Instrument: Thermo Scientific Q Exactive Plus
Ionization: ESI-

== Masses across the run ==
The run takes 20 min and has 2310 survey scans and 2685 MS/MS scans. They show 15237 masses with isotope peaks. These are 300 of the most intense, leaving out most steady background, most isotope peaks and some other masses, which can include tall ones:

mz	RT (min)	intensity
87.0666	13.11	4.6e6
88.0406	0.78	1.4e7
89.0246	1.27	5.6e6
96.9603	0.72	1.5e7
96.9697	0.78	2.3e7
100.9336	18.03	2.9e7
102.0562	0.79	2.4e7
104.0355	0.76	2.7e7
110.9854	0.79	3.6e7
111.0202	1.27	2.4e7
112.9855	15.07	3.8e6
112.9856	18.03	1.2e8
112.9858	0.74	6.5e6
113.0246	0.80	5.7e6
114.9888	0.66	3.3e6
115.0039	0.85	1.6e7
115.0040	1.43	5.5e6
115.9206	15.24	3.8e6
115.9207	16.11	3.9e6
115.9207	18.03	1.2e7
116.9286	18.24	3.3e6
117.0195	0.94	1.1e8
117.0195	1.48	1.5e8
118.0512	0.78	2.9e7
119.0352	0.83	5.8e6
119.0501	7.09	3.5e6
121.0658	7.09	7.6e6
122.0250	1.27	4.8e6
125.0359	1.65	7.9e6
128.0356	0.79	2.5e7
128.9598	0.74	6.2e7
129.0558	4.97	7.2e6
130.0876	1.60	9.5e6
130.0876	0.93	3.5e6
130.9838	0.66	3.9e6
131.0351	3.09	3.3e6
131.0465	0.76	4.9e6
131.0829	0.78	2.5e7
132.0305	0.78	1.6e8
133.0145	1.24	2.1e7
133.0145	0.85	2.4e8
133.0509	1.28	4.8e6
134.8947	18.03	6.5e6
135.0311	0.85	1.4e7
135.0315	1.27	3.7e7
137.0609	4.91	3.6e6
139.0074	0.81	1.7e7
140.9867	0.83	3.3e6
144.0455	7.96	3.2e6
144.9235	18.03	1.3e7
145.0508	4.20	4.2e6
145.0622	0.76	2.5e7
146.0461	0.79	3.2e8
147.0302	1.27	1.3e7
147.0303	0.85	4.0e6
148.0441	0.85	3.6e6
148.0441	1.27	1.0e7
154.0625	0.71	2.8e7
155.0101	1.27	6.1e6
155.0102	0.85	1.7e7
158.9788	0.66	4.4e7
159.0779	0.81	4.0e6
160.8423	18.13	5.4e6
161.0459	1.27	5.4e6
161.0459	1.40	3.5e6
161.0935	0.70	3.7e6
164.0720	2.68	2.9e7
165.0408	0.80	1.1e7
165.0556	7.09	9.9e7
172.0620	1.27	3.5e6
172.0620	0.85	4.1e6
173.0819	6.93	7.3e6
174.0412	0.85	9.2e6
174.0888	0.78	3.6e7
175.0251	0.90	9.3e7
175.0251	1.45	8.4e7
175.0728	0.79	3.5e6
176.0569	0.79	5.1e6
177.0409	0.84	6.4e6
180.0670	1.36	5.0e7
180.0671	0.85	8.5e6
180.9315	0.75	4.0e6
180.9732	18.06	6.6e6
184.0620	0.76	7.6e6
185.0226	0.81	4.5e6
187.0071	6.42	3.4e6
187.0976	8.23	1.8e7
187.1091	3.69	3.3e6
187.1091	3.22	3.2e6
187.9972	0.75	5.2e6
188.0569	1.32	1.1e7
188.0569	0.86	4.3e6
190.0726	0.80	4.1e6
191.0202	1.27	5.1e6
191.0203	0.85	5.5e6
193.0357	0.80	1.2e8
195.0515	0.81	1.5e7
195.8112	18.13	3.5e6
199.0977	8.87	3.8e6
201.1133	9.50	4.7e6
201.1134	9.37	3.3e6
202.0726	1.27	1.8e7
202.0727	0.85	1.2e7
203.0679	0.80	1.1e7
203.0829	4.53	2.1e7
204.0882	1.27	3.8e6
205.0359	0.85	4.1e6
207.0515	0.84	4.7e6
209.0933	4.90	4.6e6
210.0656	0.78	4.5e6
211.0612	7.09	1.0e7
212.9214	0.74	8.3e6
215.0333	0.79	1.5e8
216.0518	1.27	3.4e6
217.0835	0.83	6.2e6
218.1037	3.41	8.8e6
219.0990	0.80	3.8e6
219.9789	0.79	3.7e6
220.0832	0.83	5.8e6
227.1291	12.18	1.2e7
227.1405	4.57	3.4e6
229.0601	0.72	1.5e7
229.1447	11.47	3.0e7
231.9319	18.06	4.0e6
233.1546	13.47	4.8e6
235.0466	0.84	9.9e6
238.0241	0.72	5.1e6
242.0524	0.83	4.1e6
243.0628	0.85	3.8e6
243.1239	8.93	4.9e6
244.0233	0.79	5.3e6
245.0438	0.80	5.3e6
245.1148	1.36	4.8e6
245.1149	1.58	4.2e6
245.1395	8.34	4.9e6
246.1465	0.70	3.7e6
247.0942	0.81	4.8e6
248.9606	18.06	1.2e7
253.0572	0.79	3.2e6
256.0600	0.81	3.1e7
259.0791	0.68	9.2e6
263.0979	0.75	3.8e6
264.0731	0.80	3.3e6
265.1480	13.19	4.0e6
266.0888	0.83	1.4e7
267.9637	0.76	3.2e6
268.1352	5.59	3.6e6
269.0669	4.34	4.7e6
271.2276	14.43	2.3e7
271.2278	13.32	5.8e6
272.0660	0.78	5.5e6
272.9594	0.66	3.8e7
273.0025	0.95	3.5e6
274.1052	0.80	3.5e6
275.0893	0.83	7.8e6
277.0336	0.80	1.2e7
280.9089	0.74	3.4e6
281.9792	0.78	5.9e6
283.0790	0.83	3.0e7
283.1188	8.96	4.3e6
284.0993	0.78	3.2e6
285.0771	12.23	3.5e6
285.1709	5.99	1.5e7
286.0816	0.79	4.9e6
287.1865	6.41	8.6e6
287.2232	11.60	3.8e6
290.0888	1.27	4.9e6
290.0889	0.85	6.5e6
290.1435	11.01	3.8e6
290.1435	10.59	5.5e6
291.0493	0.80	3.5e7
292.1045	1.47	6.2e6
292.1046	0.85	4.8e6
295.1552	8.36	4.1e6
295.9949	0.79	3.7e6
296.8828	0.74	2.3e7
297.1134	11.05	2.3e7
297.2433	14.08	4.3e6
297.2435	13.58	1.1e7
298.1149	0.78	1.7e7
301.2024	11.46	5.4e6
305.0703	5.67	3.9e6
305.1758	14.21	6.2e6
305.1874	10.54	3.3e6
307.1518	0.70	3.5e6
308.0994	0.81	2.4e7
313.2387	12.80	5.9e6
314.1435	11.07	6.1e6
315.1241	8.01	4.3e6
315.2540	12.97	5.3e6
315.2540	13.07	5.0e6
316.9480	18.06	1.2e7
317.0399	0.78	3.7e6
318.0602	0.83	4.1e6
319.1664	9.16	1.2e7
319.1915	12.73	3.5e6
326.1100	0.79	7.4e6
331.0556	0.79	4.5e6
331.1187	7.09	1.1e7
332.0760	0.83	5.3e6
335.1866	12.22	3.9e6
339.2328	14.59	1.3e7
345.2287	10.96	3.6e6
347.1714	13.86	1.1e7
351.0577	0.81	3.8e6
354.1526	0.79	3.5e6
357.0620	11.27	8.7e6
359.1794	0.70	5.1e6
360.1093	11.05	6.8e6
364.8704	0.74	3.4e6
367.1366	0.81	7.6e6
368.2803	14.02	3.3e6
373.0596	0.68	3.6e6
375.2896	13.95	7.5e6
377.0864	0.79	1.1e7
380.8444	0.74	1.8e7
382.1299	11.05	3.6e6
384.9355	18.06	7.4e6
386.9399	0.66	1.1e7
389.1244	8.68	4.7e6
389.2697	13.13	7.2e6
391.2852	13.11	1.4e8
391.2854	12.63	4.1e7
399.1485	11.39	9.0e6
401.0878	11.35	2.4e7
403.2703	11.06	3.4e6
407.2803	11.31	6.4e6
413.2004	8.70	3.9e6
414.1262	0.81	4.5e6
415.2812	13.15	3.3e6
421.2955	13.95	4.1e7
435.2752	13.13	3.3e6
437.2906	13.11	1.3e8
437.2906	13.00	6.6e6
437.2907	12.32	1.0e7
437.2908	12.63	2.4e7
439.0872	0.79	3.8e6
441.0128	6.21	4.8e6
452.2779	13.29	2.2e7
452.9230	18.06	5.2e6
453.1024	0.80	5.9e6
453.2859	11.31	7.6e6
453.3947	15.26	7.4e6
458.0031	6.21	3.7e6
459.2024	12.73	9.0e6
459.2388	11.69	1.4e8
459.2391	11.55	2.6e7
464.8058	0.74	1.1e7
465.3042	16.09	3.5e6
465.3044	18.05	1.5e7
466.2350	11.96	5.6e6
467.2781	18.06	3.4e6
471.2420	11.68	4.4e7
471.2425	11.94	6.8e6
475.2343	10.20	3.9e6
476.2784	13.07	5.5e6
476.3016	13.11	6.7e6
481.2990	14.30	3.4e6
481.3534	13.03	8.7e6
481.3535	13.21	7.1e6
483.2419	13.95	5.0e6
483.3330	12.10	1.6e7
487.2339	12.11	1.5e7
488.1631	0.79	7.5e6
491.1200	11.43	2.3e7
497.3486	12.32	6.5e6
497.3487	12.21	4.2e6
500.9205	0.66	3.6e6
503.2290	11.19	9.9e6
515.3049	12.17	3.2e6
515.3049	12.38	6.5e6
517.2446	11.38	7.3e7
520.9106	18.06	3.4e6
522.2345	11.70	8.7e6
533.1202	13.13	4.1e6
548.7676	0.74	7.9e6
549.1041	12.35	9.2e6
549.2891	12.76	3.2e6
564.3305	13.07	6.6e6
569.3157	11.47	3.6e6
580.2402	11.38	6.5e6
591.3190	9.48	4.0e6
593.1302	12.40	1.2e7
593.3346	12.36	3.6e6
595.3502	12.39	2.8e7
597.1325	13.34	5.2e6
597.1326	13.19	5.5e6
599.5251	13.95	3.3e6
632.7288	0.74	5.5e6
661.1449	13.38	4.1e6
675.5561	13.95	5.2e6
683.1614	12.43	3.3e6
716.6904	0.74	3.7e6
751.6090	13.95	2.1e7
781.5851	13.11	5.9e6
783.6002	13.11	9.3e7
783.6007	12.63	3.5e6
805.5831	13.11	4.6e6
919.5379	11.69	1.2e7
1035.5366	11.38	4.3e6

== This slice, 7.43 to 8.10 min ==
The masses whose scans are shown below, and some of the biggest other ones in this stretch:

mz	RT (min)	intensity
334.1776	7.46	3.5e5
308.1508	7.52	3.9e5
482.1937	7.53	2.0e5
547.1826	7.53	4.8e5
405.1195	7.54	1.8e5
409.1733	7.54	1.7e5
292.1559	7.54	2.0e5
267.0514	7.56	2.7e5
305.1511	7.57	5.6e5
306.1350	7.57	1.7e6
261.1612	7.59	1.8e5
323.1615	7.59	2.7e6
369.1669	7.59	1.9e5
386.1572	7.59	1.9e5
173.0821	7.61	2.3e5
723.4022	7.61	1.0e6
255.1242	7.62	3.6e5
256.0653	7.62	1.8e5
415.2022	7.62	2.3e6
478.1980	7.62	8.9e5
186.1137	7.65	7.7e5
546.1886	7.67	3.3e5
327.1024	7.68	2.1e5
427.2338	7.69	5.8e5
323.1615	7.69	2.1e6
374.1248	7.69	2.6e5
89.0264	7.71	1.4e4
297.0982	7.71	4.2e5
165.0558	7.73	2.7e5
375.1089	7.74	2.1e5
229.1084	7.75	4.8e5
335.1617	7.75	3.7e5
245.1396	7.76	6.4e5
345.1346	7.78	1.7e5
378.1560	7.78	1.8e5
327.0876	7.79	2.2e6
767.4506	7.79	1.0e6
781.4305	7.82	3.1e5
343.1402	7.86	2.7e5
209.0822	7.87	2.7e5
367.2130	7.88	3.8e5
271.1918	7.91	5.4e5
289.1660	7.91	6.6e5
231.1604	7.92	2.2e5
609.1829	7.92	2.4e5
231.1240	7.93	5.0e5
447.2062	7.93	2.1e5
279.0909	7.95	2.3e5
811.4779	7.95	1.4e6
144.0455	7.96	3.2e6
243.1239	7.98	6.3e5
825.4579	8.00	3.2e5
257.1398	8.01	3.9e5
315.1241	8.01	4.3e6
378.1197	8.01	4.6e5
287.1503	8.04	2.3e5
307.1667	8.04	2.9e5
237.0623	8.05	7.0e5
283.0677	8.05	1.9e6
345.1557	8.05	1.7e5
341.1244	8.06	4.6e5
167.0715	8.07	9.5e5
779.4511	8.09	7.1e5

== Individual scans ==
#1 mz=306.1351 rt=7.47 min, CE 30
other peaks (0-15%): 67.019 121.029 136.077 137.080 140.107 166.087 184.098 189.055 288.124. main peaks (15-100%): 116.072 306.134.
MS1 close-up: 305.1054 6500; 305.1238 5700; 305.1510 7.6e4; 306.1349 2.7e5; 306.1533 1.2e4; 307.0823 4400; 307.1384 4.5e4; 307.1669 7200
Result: Likely formula C16H21NO5 ([M-H]-, ion C16H20NO5-). Confidence 0.99. Likely class: Carboxylic acids and derivatives.
Assigned peaks:
  m/z 67.019 C4H3O-
  m/z 116.072 C5H10NO2- (C11H10O3 lost)
  m/z 121.029 C7H5O2- (C9H15NO3 lost)
  m/z 140.107 C8H14NO- (C8H6O4 lost)
  m/z 166.087 C9H12NO2- (C7H8O3 lost)
  m/z 184.098 C9H14NO3- (C7H6O2 lost)
  m/z 189.055 C11H9O3- (C5H11NO2 lost)
  m/z 288.124 C16H18NO4- (H2O lost)
  m/z 306.134 C16H20NO5- precursor

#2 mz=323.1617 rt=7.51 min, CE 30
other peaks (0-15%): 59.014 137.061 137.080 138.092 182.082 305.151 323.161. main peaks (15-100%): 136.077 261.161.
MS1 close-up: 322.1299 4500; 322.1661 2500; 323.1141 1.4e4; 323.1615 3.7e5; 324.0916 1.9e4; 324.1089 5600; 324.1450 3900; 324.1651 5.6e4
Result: Likely formula C16H24N2O5 ([M-H]-, ion C16H23N2O5-). Confidence 0.81.
Assigned peaks:
  m/z 136.077 C8H10NO- (C8H13NO4 lost)
  m/z 137.061 C8H9O2- (C8H14N2O3 lost)
  m/z 261.161 C15H21N2O2- (CH2O3 lost)
  m/z 323.161 C16H23N2O5- precursor

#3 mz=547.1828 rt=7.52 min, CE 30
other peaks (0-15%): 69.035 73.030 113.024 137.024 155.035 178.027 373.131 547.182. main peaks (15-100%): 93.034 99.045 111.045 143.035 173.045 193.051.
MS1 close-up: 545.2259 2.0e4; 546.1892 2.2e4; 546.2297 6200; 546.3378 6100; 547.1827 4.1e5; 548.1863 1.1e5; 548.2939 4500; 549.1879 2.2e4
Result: Likely formula C27H32O12 ([M-H]-, ion C27H31O12-). Confidence 0.95.
Assigned peaks:
  m/z 73.030 C3H5O2-
  m/z 93.034 C6H5O-
  m/z 99.045 C5H7O2-
  m/z 111.045 C6H7O2-
  m/z 113.024 C5H5O3-
  m/z 137.024 C7H5O3-
  m/z 143.035 C6H7O4-
  m/z 155.035 C7H7O4-
  m/z 173.045 C7H9O5-
  m/z 193.051 C10H9O4-
  m/z 373.131 C20H21O7- (C7H10O5 lost)
  m/z 547.182 C27H31O12- precursor

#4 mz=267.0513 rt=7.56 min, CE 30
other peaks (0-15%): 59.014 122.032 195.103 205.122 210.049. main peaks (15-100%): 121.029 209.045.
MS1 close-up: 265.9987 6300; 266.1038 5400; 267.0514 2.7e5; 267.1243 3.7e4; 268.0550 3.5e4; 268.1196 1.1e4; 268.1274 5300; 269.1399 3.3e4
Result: Likely formula C12H12O7 ([M-H]-, ion C12H11O7-). Confidence 0.99.
Possible structures for C12H12O7 [M-H]- (probability):
  O=C(O)COC(=O)c1ccc(C(=O)OCCO)cc1 (in silico), p=0.14
  other, p=0.86
Assigned peaks:
  m/z 121.029 C7H5O2- (C5H6O5 lost)
  m/z 209.045 C10H9O5- (C2H2O2 lost)

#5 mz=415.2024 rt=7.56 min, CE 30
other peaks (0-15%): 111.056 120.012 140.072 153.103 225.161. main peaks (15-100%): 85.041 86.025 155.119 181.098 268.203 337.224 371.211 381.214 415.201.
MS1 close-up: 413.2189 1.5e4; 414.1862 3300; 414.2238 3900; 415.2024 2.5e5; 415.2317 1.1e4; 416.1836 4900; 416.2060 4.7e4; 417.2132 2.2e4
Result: Likely formula C18H32N4O5S ([M-H]-, ion C18H31N4O5S-). Confidence 0.94. Likely class: Polypeptides.
Assigned peaks:
  m/z 85.041 C3H5N2O-
  m/z 86.025 C3H4NO2-
  m/z 111.056 C5H7N2O-
  m/z 120.012 C3H6NO2S-
  m/z 140.072 C7H10NO2-
  m/z 153.103 C8H13N2O-
  m/z 155.119 C8H15N2O-
  m/z 181.098 C9H13N2O2-
  m/z 225.161 C12H21N2O2- (C6H10N2O3S lost)
  m/z 268.203 C14H26N3O2- (C4H5NO3S lost)
  m/z 337.224 C17H29N4O3- (CH2O2S lost)
  m/z 371.211 C17H31N4O3S- (CO2 lost)
  m/z 381.214 C18H29N4O5- (H2S lost)
  m/z 415.201 C18H31N4O5S- precursor

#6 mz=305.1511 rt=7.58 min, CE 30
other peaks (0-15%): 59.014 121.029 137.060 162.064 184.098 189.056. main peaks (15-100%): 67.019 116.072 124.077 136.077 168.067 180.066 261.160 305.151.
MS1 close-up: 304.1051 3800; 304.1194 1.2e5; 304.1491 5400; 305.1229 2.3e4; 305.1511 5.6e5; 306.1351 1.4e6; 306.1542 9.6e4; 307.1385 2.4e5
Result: The ion is C16H21N2O4-. Confidence 0.98.
Assigned peaks:
  m/z 59.014 C2H3O2-
  m/z 67.019 C4H3O-
  m/z 116.072 C5H10NO2- (C11H11NO2 lost)
  m/z 121.029 C7H5O2- (C9H16N2O2 lost)
  m/z 124.077 C7H10NO- (C9H11NO3 lost)
  m/z 136.077 C8H10NO- (C8H11NO3 lost)
  m/z 137.060 C8H9O2- (C8H12N2O2 lost)
  m/z 168.067 C8H10NO3- (C8H11NO lost)
  m/z 180.066 C9H10NO3- (C7H11NO lost)
  m/z 184.098 C9H14NO3- (C7H7NO lost)
  m/z 189.056 C11H9O3- (C5H12N2O lost)
  m/z 261.160 C15H21N2O2- (CO2 lost)
  m/z 305.151 C16H21N2O4- precursor

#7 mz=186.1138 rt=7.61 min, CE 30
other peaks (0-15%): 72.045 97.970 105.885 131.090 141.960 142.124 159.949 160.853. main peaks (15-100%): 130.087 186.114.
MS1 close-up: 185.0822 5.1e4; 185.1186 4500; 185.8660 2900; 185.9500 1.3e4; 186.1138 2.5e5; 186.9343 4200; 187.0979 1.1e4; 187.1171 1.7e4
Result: Likely formula C9H17NO3 ([M-H]-, ion C9H16NO3-). Confidence 0.98.
Assigned peaks:
  m/z 130.087 C6H12NO2- (C3H4O lost)
  m/z 142.124 C8H16NO- (CO2 lost)
  m/z 186.114 C9H16NO3- precursor

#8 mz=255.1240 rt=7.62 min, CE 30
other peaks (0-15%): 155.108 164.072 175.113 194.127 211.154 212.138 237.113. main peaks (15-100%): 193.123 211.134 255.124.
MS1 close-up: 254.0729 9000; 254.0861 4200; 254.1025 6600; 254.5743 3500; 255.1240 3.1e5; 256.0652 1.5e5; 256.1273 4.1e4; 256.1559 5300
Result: Likely formula C13H20O5 ([M-H]-, ion C13H19O5-). Confidence 0.98.
Assigned peaks:
  m/z 193.123 C12H17O2- (CH2O3 lost)
  m/z 211.134 C12H19O3- (CO2 lost)
  m/z 237.113 C13H17O4- (H2O lost)
  m/z 255.124 C13H19O5- precursor

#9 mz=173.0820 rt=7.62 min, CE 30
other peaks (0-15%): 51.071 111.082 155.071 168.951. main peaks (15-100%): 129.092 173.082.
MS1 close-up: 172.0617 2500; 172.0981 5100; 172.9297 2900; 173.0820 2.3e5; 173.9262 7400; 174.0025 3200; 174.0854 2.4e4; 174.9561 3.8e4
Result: The ion is C8H13O4-. Confidence 1.00.
Assigned peaks:
  m/z 111.082 C7H11O- (CH2O3 lost)
  m/z 129.092 C7H13O2- (CO2 lost)
  m/z 155.071 C8H11O3- (H2O lost)
  m/z 173.082 C8H13O4- precursor

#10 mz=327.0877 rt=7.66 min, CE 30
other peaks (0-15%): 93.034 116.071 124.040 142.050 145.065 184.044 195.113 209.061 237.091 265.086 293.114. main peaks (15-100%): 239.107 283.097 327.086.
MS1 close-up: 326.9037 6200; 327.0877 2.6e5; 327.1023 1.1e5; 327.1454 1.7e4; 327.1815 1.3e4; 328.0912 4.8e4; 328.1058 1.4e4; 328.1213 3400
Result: Likely formula C18H16O6 ([M-H]-, ion C18H15O6-). Confidence 0.93.
Possible structures for C18H16O6 [M-H]- (probability):
  2,4-bis(4-hydroxyphenyl)cyclobutane-1,3-dicarboxylic acid, O=C(O)C1C(c2ccc(O)cc2)C(C(=O)O)C1c1ccc(O)cc1, p=0.28
  O=C(O)C1C(C(=O)O)C(c2ccc(O)cc2)C1c1ccc(O)cc1, p=0.08
  2,4-bis(3-hydroxyphenyl)cyclobutane-1,3-dicarboxylic acid, O=C(O)C1C(c2cccc(O)c2)C(C(=O)O)C1c1cccc(O)c1, p=0.06
  2,4-bis(2-hydroxyphenyl)cyclobutane-1,3-dicarboxylic acid, O=C(O)C1C(c2ccccc2O)C(C(=O)O)C1c1ccccc1O, p=0.04
  other, p=0.54
Assigned peaks:
  m/z 93.034 C6H5O-
  m/z 145.065 C10H9O- (C8H6O5 lost)
  m/z 209.061 C14H9O2- (C4H6O4 lost)
  m/z 237.091 C16H13O2- (C2H2O4 lost)
  m/z 239.107 C16H15O2- (C2O4 lost)
  m/z 265.086 C17H13O3- (CH2O3 lost)
  m/z 283.097 C17H15O4- (CO2 lost)
  m/z 327.086 C18H15O6- precursor

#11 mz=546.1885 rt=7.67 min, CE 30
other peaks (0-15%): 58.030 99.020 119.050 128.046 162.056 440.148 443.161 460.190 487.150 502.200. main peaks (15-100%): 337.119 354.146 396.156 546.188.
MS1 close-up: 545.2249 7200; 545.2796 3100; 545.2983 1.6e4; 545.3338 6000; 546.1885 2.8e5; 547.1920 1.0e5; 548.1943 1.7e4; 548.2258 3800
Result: Tentatively CC(=O)NC1Cc2cccc(c2)Oc2cc(ccc2O)CC(C(=O)O)NC(=O)C(Cc2ccc(O)cc2)NC1=O or a related isomer (C29H29N3O8, [M-H]-). Confidence 0.52.
Possible structures for C29H29N3O8 [M-H]- (probability):
  CC(=O)NC1Cc2cccc(c2)Oc2cc(ccc2O)CC(C(=O)O)NC(=O)C(Cc2ccc(O)cc2)NC1=O, p=0.41
  CC(=O)NC1Cc2ccc(cc2)Oc2cc(ccc2O)CC(C(=O)O)N=C(O)C(Cc2ccc(O)cc2)N=C1O, p=0.22
  other, p=0.37
Assigned peaks:
  m/z 58.030 C2H4NO-
  m/z 99.020 C3H3N2O2-
  m/z 119.050 C8H7O-
  m/z 128.046 C4H6N3O2-
  m/z 162.056 C9H8NO2-
  m/z 337.119 C19H17N2O4-
  m/z 354.146 C19H20N3O4- (C10H8O4 lost)
  m/z 396.156 C21H22N3O5- (C8H6O3 lost)
  m/z 443.161 C26H23N2O5- (C3H5NO3 lost)
  m/z 460.190 C28H28O6-•
  m/z 487.150 C27H23N2O7- (C2H5NO lost)
  m/z 502.200 C28H28N3O6- (CO2 lost)
  m/z 546.188 C29H28N3O8- precursor

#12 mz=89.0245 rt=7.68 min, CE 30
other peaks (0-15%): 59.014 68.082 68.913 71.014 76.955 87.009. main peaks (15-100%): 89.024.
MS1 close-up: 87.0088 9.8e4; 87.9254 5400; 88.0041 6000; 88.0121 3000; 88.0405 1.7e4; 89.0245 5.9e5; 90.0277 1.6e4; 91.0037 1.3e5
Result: The ion is C3H5O3-. Possibly formed in the source.

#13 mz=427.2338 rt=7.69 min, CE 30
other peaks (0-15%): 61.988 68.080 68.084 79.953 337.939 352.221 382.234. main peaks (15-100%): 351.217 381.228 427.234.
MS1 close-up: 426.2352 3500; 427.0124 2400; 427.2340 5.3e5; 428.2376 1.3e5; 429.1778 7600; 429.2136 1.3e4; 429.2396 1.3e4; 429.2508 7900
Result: The ion is C22H35O8-. Confidence 0.99.
Assigned peaks:
  m/z 351.217 C20H31O5- (C2H4O3 lost)
  m/z 381.228 C21H33O6- (CH2O2 lost)
  m/z 427.234 C22H35O8- precursor

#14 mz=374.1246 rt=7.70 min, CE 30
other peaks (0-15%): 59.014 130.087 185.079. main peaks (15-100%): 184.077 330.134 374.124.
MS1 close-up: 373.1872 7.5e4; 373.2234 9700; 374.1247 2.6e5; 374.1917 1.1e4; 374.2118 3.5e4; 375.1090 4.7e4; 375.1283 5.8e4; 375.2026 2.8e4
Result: Best ion formula, uncertain: C19H20NO7-. Confidence 0.81.
Possible structures for C19H21NO7 [M-H]- (probability):
  COC(=O)C1OC(Oc2cc3c(c4ccccc24)CCN3)C(O)C(O)C1O, p=0.08
  O=C(Nc1ccccc1Oc1ccccc1)C1OC(CO)C(O)C(O)C1O, p=0.07
  other, p=0.85
Assigned peaks:
  m/z 130.087 C6H12NO2-
  m/z 184.077 C12H10NO- (C7H10O6 lost)
  m/z 330.134 C18H20NO5- (CO2 lost)
  m/z 374.124 C19H20NO7- precursor

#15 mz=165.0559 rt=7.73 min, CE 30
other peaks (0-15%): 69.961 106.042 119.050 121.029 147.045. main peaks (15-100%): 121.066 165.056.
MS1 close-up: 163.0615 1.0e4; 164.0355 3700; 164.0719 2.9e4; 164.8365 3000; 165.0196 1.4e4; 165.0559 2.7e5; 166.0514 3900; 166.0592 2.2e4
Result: The ion is C9H9O3-. Confidence 1.00.
Assigned peaks:
  m/z 119.050 C8H7O- (CH2O2 lost)
  m/z 121.029 C7H5O2- (C2H4O lost)
  m/z 121.066 C8H9O- (CO2 lost)
  m/z 147.045 C9H7O2- (H2O lost)
  m/z 165.056 C9H9O3- precursor

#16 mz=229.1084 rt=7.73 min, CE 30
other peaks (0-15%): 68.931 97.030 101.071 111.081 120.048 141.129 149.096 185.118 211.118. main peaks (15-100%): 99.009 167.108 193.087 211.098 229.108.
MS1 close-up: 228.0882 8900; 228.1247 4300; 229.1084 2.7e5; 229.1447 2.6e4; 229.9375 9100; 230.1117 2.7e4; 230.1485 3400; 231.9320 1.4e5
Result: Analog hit: 4-Oxododecanedioic acid | O=C(O)CCCCCCCC(=O)CCC(=O)O | [M-H]- | delta -14.0157 | -CH2. Likely C11H18O5, observed as [M-H]-. Reads as one CH2 fewer (demethylated form or lower homolog). The link is tentative.
Assigned peaks:
  m/z 97.030 C5H5O2- (C6H12O3 lost)
  m/z 99.009 C4H3O3- (C7H14O2 lost)
  m/z 111.081 C7H11O- (C4H6O4 lost)
  m/z 141.129 C9H17O- (C2O4 lost)
  m/z 149.096 C10H13O- (CH4O4 lost)
  m/z 167.108 C10H15O2- (CH2O3 lost)
  m/z 185.118 C10H17O3- (CO2 lost)
  m/z 193.087 C11H13O3- (2 H2O lost)
  m/z 211.098 C11H15O4- (H2O lost)
  m/z 229.108 C11H17O5- precursor

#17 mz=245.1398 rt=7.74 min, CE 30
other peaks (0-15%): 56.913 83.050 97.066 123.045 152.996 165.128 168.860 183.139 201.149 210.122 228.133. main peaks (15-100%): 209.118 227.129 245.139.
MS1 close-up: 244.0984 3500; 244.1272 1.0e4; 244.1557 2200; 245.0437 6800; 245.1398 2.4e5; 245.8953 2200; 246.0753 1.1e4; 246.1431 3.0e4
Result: Tentatively 5-hydroxydodecanedioic acid, O=C(O)CCCCCCC(O)CCCC(=O)O or a related isomer (C12H22O5, [M-H]-). Confidence 0.50.
Possible structures for C12H22O5 [M-H]- (probability):
  5-hydroxydodecanedioic acid, O=C(O)CCCCCCC(O)CCCC(=O)O, p=0.20
  6-hydroxydodecanedioic acid, O=C(O)CCCCCC(O)CCCCC(=O)O, p=0.16
  4-hydroxydodecanedioic acid, O=C(O)CCCCCCCC(O)CCC(=O)O (in silico), p=0.06
  other, p=0.58
Assigned peaks:
  m/z 83.050 C5H7O- (C7H14O4 lost)
  m/z 97.066 C6H9O- (C6H12O4 lost)
  m/z 123.045 C7H7O2-
  m/z 165.128 C11H17O- (CH4O4 lost)
  m/z 183.139 C11H19O2- (CH2O3 lost)
  m/z 201.149 C11H21O3- (CO2 lost)
  m/z 209.118 C12H17O3- (2 H2O lost)
  m/z 227.129 C12H19O4- (H2O lost)
  m/z 245.139 C12H21O5- precursor

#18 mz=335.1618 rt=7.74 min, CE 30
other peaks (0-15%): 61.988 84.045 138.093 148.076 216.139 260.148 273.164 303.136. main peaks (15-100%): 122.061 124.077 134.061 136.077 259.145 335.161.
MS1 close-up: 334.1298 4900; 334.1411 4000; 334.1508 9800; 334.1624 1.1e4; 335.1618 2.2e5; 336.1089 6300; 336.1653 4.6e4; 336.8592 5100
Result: Likely formula C17H24N2O5 ([M-H]-, ion C17H23N2O5-). Confidence 0.72.
Assigned peaks:
  m/z 84.045 C4H6NO-
  m/z 122.061 C7H8NO-
  m/z 124.077 C7H10NO-
  m/z 134.061 C8H8NO-
  m/z 136.077 C8H10NO- (C9H13NO4 lost)
  m/z 138.093 C8H12NO- (C9H11NO4 lost)
  m/z 148.076 C9H10NO- (C8H13NO4 lost)
  m/z 216.139 C14H18NO- (C3H5NO4 lost)
  m/z 259.145 C15H19N2O2- (C2H4O3 lost)
  m/z 303.136 C16H19N2O4- (CH4O lost)
  m/z 335.161 C17H23N2O5- precursor

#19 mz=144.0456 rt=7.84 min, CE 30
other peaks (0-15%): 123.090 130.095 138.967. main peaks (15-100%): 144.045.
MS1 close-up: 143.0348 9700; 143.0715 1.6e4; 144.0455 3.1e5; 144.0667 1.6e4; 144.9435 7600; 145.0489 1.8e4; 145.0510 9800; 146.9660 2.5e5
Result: Best ion formula, uncertain: C9H6NO-.

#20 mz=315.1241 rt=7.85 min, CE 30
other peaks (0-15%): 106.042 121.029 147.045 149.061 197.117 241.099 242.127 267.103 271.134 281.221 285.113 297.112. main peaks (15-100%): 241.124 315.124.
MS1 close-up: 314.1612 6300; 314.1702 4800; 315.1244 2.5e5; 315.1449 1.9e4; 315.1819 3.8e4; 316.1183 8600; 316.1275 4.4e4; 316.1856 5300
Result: Likely formula C18H20O5 ([M-H]-, ion C18H19O5-). Confidence 0.99.
Assigned peaks:
  m/z 121.029 C7H5O2- (C11H14O3 lost)
  m/z 149.061 C9H9O2- (C9H10O3 lost)
  m/z 241.124 C16H17O2- (C2H2O3 lost)
  m/z 267.103 C17H15O3- (CH4O2 lost)
  m/z 285.113 C17H17O4- (CH2O lost)
  m/z 297.112 C18H17O4- (H2O lost)
  m/z 315.124 C18H19O5- precursor

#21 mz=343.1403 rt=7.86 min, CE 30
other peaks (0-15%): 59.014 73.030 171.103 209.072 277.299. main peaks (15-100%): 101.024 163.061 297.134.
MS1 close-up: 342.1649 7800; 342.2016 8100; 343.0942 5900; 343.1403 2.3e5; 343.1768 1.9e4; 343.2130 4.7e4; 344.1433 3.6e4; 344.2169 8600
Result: The ion is C16H23O8-. Confidence 1.00.
Assigned peaks:
  m/z 59.014 C2H3O2-
  m/z 73.030 C3H5O2-
  m/z 101.024 C4H5O3-
  m/z 163.061 C6H11O5- (C10H12O3 lost)
  m/z 171.103 C9H15O3- (C7H8O5 lost)
  m/z 297.134 C15H21O6- (CH2O2 lost)

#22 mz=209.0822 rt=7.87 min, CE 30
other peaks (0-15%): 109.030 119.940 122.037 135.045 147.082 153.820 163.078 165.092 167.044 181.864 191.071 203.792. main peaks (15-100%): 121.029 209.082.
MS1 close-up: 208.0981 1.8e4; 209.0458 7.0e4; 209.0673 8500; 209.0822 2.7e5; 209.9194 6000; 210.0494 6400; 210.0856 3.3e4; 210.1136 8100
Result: The ion is C11H13O4-. Confidence 1.00.
Assigned peaks:
  m/z 109.030 C6H5O2- (C5H8O2 lost)
  m/z 121.029 C7H5O2- (C4H8O2 lost)
  m/z 122.037 C7H6O2-•
  m/z 135.045 C8H7O2- (C3H6O2 lost)
  m/z 147.082 C10H11O- (CH2O3 lost)
  m/z 165.092 C10H13O2- (CO2 lost)
  m/z 191.071 C11H11O3- (H2O lost)
  m/z 209.082 C11H13O4- precursor

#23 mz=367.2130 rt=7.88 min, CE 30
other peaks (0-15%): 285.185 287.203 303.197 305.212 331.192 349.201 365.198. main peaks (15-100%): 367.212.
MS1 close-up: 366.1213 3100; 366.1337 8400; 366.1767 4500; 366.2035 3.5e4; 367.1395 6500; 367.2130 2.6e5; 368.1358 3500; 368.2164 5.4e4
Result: Likely formula C20H32O6 ([M-H]-, ion C20H31O6-). Confidence 0.99.
Possible structures for C20H32O6 [M-H]- (probability):
  CC1(C(=O)O)CCCC2(C)C1CC(O)C13CC(CCC21O)C(O)(CO)C3 (in silico), p=0.06
  CC(C)C12CCC3(O1)C1(C)CCCC(C)(C(=O)O)C1CC(O)C3(O)C2O, p=0.05
  CC1C2CCC3C(C(=O)O)CC2(CC(O)C2(O)C1CC(O)C2(C)C)C3O, p=0.04
  other, p=0.85
Assigned peaks:
  m/z 285.185 C19H25O2-
  m/z 303.197 C19H27O3- (CH2O2 + H2O lost)
  m/z 305.212 C19H29O3- (CH2O3 lost)
  m/z 331.192 C20H27O4- (2 H2O lost)
  m/z 349.201 C20H29O5- (H2O lost)
  m/z 367.212 C20H31O6- precursor

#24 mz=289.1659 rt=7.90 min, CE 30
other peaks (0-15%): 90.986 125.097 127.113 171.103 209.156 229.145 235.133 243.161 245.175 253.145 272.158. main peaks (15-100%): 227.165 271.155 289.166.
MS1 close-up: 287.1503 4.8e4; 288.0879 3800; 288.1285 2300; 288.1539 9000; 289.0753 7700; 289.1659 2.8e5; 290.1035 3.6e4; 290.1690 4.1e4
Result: The ion is C14H25O6-. Confidence 1.00.
Assigned peaks:
  m/z 125.097 C8H13O- (C6H12O5 lost)
  m/z 127.113 C8H15O- (C6H10O5 lost)
  m/z 171.103 C9H15O3- (C5H10O3 lost)
  m/z 209.156 C13H21O2- (CH4O4 lost)
  m/z 227.165 C13H23O3- (CH2O3 lost)
  m/z 229.145 C12H21O4- (C2H4O2 lost)
  m/z 235.133 C14H19O3- (3 H2O lost)
  m/z 243.161 C13H23O4- (CH2O2 lost)
  m/z 245.175 C13H25O4- (CO2 lost)
  m/z 253.145 C14H21O4- (2 H2O lost)
  m/z 271.155 C14H23O5- (H2O lost)
  m/z 289.166 C14H25O6- precursor

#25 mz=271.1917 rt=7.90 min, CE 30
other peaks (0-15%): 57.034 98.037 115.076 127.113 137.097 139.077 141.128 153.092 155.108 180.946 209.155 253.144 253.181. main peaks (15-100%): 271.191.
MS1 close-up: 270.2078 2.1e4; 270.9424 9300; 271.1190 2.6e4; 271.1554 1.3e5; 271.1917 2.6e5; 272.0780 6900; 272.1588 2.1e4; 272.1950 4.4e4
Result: Likely formula C15H28O4 ([M-H]-, ion C15H27O4-). Confidence 0.83.
Assigned peaks:
  m/z 57.034 C3H5O-
  m/z 115.076 C6H11O2- (C9H16O2 lost)
  m/z 127.113 C8H15O- (C7H12O3 lost)
  m/z 137.097 C9H13O- (C6H14O3 lost)
  m/z 139.077 C8H11O2- (C7H16O2 lost)
  m/z 141.128 C9H17O- (C6H10O3 lost)
  m/z 153.092 C9H13O2- (C6H14O2 lost)
  m/z 155.108 C9H15O2- (C6H12O2 lost)
  m/z 209.155 C13H21O2- (C2H6O2 lost)
  m/z 253.181 C15H25O3- (H2O lost)
  m/z 271.191 C15H27O4- precursor

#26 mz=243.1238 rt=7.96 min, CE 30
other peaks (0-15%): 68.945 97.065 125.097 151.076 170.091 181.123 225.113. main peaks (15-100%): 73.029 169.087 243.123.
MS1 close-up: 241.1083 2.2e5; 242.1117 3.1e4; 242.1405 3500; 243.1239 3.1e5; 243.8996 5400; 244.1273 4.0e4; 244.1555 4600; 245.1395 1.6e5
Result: The ion is C12H19O5-. Confidence 1.00.
Assigned peaks:
  m/z 73.029 C3H5O2- (C9H14O3 lost)
  m/z 125.097 C8H13O- (C4H6O4 lost)
  m/z 169.087 C9H13O3- (C3H6O2 lost)
  m/z 181.123 C11H17O2- (CH2O3 lost)
  m/z 243.123 C12H19O5- precursor

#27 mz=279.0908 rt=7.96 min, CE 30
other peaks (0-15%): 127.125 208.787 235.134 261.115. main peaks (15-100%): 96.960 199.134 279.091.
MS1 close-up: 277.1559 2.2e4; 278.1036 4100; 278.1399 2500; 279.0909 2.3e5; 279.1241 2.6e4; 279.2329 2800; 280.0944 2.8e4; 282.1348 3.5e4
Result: Best ion formula, uncertain: C11H19O6S-. Confidence 0.85.
Assigned peaks:
  m/z 96.960 HO4S- (C11H18O2 lost)
  m/z 199.134 C11H19O3- (SO3 lost)
  m/z 279.091 C11H19O6S- precursor

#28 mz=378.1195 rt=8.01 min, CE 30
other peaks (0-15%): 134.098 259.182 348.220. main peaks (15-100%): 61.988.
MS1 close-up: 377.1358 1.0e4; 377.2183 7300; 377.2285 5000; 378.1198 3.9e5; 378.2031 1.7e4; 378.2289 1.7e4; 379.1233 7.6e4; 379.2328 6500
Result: Comes out with scan 20, and the two masses fit one molecule, C18H20O5, as [M-H]- there and [M+NO3]- here. That would make the ion C18H20NO8-.

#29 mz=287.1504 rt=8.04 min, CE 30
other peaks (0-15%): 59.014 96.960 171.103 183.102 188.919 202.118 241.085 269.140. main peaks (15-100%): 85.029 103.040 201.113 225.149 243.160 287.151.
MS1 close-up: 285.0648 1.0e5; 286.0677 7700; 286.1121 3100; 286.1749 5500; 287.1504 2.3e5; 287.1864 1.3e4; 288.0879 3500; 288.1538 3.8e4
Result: Likely formula C14H24O6 ([M-H]-, ion C14H23O6-). Confidence 0.97.
Possible structures for C14H24O6 [M-H]- (probability):
  O=C(O)CCCCCCCC1OC(CC(=O)O)CC1O (in silico), p=0.10
  other, p=0.90
Assigned peaks:
  m/z 59.014 C2H3O2-
  m/z 85.029 C4H5O2-
  m/z 103.040 C4H7O3- (C10H16O3 lost)
  m/z 171.103 C9H15O3- (C5H8O3 lost)
  m/z 183.102 C10H15O3- (C4H8O3 lost)
  m/z 201.113 C10H17O4- (C4H6O2 lost)
  m/z 225.149 C13H21O3- (CH2O3 lost)
  m/z 243.160 C13H23O4- (CO2 lost)
  m/z 269.140 C14H21O5- (H2O lost)
  m/z 287.151 C14H23O6- precursor

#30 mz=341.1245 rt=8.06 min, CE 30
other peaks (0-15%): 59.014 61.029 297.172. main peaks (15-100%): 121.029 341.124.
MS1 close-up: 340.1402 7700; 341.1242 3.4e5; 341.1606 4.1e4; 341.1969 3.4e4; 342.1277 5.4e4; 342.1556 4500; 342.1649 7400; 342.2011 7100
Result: Likely formula C16H22O8 ([M-H]-, ion C16H21O8-). Confidence 0.99. Likely class: Benzene and substituted derivatives.
Possible structures for C16H22O8 [M-H]- (probability):
  O=C(O)c1ccc(C(=O)OCCOCCOCCOCCO)cc1 (in silico), p=0.15
  bis[2-(2-hydroxyethoxy)ethyl] benzene-1,4-dicarboxylate, O=C(OCCOCCO)c1ccc(C(=O)OCCOCCO)cc1, p=0.05
  O=C(O)c1cccc(C(=O)OCCOCCOCCOCCO)c1 (in silico), p=0.03
  other, p=0.77
Assigned peaks:
  m/z 121.029 C7H5O2-
  m/z 341.124 C16H21O8- precursor

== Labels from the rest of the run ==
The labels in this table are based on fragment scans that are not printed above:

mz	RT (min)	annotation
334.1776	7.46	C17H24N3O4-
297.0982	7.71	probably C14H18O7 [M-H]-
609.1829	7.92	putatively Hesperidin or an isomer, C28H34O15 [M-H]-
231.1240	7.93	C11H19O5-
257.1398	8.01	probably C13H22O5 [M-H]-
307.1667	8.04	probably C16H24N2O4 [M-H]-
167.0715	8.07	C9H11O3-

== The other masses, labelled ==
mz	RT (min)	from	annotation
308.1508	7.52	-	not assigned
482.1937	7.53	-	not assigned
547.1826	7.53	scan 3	probably C27H32O12 [M-H]-
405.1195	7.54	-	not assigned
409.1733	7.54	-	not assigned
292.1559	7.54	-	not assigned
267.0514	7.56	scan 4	probably C12H12O7 [M-H]-
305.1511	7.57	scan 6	C16H21N2O4-
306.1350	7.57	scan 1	probably C16H21NO5 [M-H]-
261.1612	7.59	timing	probably an in-source fragment of the molecule that gives 323.1615 (C16H24N2O5)
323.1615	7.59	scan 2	probably C16H24N2O5 [M-H]-
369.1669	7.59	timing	probably [M+HCOO]- of the molecule that gives 323.1615 (C16H24N2O5)
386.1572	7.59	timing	probably [M+NO3]- of the molecule that gives 323.1615 (C16H24N2O5)
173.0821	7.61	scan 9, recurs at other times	C8H13O4- (perhaps background, or a peak's tail)
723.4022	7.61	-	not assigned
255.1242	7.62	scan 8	probably C13H20O5 [M-H]-
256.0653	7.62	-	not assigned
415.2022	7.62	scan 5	probably C18H32N4O5S [M-H]-
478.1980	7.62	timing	probably [M+NO3]- of the molecule that gives 415.2022 (C18H32N4O5S)
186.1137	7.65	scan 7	probably C9H17NO3 [M-H]-
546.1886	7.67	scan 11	tentatively CC(=O)NC1Cc2cccc(c2)Oc2cc(ccc2O)CC(C(=O)O)NC(=O)C(Cc2ccc(O)cc2)NC1=O or an isomer, C29H29N3O8 [M-H]-
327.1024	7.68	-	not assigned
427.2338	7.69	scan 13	C22H35O8-
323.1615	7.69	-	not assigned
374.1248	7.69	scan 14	tentatively C19H20NO7-
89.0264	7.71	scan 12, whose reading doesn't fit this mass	not assigned
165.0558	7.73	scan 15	C9H9O3-
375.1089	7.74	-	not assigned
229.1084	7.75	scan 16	probably C11H18O5 [M-H]-
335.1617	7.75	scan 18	probably C17H24N2O5 [M-H]-
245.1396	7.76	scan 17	tentatively 5-hydroxydodecanedioic acid or an isomer, C12H22O5 [M-H]-
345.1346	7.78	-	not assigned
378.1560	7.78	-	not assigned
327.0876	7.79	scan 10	probably C18H16O6 [M-H]-
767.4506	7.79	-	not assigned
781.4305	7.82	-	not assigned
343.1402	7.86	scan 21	C16H23O8-
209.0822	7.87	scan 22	C11H13O4-
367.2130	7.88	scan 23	probably C20H32O6 [M-H]-
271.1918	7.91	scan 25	probably C15H28O4 [M-H]-
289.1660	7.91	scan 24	C14H25O6-
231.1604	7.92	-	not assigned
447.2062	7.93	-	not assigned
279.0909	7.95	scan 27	tentatively C11H19O6S-
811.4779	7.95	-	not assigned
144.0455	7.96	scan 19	tentatively C9H6NO-
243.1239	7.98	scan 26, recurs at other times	C12H19O5- (perhaps background, or a peak's tail)
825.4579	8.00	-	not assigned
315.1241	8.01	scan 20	probably C18H20O5 [M-H]-
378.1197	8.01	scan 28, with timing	probably [M+NO3]- of the molecule that gives 315.1241 (C18H20O5)
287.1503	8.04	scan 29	probably C14H24O6 [M-H]-
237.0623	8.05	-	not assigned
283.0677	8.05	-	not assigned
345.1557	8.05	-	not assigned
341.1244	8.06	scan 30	probably C16H22O8 [M-H]-
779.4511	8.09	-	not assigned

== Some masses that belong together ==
- At 7.59 min, 4 masses probably come from one molecule, C16H24N2O5: 323.1615 [M-H]-, 369.1669 [M+HCOO]-, 386.1572 [M+NO3]- and 261.1612 fragment.
- At 7.62 min, 2 masses probably come from one molecule, C18H32N4O5S: 415.2022 [M-H]- and 478.1980 [M+NO3]-.
- At 8.01 min, 2 masses probably come from one molecule, C18H20O5: 315.1241 [M-H]- and 378.1197 [M+NO3]-.